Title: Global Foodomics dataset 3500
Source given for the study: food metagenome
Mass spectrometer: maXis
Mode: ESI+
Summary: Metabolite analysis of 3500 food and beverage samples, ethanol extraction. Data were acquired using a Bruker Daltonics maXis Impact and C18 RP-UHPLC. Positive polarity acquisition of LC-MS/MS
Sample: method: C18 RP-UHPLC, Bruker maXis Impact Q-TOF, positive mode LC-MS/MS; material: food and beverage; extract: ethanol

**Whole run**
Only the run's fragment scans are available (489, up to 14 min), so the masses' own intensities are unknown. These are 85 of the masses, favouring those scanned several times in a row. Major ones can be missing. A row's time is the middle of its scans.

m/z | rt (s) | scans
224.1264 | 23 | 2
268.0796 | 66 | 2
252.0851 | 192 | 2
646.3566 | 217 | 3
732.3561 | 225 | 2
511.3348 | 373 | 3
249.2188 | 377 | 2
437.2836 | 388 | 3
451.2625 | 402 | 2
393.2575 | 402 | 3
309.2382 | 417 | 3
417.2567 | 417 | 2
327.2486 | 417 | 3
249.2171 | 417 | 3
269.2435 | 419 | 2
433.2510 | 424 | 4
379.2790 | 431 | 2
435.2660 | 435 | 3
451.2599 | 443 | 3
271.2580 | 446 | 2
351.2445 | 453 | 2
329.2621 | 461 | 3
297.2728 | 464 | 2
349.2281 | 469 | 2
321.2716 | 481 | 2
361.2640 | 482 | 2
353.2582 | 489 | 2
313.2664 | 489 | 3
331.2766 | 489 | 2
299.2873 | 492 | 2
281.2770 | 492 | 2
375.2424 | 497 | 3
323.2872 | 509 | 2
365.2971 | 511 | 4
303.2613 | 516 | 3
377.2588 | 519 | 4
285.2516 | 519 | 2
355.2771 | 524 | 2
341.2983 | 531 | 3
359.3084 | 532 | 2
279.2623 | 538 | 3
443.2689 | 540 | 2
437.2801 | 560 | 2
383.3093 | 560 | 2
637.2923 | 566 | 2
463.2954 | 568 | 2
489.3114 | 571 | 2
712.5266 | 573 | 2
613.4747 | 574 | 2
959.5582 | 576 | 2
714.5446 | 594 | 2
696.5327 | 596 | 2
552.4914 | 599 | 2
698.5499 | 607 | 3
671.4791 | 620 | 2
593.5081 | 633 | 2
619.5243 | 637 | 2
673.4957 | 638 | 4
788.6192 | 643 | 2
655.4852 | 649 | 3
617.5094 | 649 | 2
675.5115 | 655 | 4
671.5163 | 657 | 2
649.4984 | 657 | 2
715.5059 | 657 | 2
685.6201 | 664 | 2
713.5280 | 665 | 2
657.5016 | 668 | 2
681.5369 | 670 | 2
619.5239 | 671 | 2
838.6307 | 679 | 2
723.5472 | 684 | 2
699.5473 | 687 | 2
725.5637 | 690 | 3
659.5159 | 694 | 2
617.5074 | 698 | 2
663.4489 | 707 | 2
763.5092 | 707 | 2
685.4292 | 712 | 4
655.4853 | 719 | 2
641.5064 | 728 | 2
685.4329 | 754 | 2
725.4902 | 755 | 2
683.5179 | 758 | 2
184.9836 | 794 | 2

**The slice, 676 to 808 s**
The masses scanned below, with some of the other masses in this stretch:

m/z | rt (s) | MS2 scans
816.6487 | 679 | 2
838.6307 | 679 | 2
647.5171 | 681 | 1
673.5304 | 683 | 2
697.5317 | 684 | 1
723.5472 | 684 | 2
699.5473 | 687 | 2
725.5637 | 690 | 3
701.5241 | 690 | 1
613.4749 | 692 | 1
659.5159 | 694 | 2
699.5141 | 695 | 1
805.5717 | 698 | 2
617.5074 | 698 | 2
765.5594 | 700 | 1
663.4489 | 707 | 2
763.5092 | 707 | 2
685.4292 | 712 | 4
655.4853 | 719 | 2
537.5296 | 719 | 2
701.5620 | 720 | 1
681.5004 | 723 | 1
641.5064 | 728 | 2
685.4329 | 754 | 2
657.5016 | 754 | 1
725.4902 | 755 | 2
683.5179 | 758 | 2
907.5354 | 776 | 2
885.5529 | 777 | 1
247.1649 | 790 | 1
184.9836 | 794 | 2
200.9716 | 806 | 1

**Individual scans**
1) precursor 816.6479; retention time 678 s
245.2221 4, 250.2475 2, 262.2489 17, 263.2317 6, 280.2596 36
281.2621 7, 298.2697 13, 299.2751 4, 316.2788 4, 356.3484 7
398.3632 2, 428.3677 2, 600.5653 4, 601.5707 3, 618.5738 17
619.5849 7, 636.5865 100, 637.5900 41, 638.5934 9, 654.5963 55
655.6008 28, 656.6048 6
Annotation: Losses from the precursor: C6H10O5 to 654.5963, C6H12O6 to 636.5865.

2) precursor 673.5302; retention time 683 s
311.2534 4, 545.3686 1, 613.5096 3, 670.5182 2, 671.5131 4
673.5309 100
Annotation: Reads as inorganic or metal-containing ion.

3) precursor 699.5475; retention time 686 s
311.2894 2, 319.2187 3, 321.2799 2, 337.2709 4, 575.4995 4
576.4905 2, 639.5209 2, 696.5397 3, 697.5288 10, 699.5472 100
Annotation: Reads as inorganic or metal-containing ion.

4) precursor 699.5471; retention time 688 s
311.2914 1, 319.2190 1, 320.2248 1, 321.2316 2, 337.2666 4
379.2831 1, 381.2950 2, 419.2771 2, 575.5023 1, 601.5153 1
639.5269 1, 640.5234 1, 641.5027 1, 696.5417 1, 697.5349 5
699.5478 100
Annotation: Reads as inorganic or metal-containing ion. This scan alone may not settle the call.

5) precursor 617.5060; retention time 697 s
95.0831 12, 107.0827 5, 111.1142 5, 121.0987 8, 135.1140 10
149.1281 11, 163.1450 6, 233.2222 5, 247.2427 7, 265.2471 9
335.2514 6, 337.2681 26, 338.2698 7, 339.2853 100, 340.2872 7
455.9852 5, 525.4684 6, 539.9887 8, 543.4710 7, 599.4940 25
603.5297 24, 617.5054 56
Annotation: Losses from the precursor: H2O to 599.4940. Low-mass fragments fit 149.1281 C6H17N2O2+.

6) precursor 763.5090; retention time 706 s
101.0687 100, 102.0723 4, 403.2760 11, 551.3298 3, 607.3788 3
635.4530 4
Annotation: Tentative composition C41H74NNaO8P+. The selected precursor is its M+1 isotope peak.

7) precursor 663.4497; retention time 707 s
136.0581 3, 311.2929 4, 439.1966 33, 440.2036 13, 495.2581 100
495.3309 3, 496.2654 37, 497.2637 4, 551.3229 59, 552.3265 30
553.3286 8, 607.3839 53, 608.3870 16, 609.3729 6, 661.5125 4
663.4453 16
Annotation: Tentative composition C42H64O4P+. This scan alone may not settle the call. Much of the strong signal is not assigned to this ion.

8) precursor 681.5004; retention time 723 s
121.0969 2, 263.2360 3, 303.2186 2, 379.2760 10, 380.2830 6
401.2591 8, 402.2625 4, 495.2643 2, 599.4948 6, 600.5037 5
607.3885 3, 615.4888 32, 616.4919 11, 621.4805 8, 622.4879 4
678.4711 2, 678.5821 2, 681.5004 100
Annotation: Losses from the precursor: C2H4O2 to 621.4805. Low-mass fragments fit 121.0969 C4H13N2O2+.

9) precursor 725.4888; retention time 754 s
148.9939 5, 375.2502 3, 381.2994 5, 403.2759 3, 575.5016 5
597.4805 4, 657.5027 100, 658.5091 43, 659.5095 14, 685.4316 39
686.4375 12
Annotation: Tentative composition C39H73NaO8P+. The selected precursor is its M+2 isotope peak.

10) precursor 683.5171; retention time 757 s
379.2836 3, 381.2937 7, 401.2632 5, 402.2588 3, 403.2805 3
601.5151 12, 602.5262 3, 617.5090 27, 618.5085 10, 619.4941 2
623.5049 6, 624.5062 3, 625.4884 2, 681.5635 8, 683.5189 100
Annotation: Reads as inorganic or metal-containing ion.

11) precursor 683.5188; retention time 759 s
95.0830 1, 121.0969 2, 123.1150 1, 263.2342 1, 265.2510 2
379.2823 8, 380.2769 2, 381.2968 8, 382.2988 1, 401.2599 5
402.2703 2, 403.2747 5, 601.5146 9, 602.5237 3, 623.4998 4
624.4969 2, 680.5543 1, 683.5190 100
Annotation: Tentative composition C41H72NaO6+.
Peaks:
263.2342 C16H32NaO+
381.2968 C21H42NaO4+
601.5146 C37H70NaO4+ (loss of C4H2O2)
623.4998 C39H68NaO4+ (loss of C2H4O2)
683.5190 precursor

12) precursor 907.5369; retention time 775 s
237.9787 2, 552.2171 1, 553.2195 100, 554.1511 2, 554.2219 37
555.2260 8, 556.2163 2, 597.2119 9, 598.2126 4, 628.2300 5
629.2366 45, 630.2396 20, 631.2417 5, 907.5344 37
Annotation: Tentative composition C55H72N4NaO6+.
Peaks:
553.2195 C33H30N4NaO3+
597.2119 C34H30N4NaO5+
907.5344 precursor
Candidates for C55H72N4O6 [M+Na]+, with the chance of each:
Pheophytin-b, C=Cc1c(C)c2cc3nc(c4c5[nH]c(cc6nc(cc1[nH]2)C(C=O)=C6CC)c(C)c5C(=O)C4C(=O)OC)C(CCC(=O)OCC=C(C)CCCC(C)CCCC(C)CCCC(C)C)C3C, p=0.13
other, p=0.87

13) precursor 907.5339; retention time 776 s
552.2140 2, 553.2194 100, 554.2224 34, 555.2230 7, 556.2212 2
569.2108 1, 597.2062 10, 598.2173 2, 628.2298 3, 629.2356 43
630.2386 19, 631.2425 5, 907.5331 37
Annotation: Tentative composition C55H72N4NaO6+.
Peaks:
553.2194 C33H30N4NaO3+
907.5331 precursor
Candidates for C55H72N4O6 [M+Na]+, with the chance of each:
Pheophytin-b, C=Cc1c(C)c2cc3nc(c4c5[nH]c(cc6nc(cc1[nH]2)C(C=O)=C6CC)c(C)c5C(=O)C4C(=O)OC)C(CCC(=O)OCC=C(C)CCCC(C)CCCC(C)CCCC(C)C)C3C, p=0.13
other, p=0.87

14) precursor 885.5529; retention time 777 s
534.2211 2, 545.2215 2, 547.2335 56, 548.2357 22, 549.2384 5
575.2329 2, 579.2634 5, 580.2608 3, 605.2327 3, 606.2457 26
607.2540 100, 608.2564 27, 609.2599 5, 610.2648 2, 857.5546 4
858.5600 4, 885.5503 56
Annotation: Ion C55H73N4O6+, likely [M+H]+ of C55H72N4O6; structure open.
Peaks:
547.2335 C33H31N4O4+
579.2634 C34H35N4O5+
606.2457 C35H34N4O6+•
607.2540 C35H35N4O6+
885.5503 precursor

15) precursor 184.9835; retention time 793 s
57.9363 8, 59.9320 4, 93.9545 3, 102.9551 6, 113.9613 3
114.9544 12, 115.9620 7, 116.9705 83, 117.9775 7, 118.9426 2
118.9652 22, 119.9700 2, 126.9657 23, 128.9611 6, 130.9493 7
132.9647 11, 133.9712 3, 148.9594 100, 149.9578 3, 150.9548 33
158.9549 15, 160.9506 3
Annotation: Reads as inorganic or metal-containing ion.

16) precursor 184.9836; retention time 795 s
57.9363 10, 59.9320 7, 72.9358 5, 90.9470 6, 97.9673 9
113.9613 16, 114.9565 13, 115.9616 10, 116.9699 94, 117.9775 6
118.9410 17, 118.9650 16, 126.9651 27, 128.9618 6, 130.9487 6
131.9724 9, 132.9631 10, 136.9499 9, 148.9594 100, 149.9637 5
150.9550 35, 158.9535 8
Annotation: Reads as inorganic or metal-containing ion.

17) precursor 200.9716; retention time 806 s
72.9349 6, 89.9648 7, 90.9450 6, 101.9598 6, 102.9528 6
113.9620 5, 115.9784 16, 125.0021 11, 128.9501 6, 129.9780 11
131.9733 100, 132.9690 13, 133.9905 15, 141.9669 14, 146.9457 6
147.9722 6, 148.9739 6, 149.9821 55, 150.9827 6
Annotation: Reads as inorganic or metal-containing ion.

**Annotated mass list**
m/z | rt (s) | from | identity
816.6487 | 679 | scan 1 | unknown
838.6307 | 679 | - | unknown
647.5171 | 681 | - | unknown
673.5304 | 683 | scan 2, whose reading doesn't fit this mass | unknown
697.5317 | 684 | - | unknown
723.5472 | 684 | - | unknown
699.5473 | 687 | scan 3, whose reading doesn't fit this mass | unknown
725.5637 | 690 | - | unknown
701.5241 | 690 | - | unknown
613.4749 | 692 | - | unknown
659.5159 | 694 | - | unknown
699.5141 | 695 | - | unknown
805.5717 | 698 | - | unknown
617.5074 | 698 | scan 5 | unknown
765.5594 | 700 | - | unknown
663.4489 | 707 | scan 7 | tentatively C42H64O4P+ (the spectrum may be mixed)
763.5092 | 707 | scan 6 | perhaps an isotope peak of C41H74NNaO8P+
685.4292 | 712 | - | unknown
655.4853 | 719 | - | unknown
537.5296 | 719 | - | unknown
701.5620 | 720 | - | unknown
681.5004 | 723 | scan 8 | unknown
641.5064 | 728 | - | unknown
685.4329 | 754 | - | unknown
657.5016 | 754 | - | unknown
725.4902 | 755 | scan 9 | perhaps an isotope peak of C39H73NaO8P+
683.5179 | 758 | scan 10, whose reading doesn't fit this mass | unknown
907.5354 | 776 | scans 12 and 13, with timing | probably [M+Na]+ of the molecule that gives 885.5529 (C55H72N4O6)
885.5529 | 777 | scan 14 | probably C55H72N4O6 [M+H]+
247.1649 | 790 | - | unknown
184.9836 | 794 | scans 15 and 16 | probably an inorganic or metal-containing ion
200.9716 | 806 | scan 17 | probably an inorganic or metal-containing ion

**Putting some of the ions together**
- At 777 s, 2 masses probably come from one molecule, C55H72N4O6: 885.5529 [M+H]+ and 907.5354 [M+Na]+.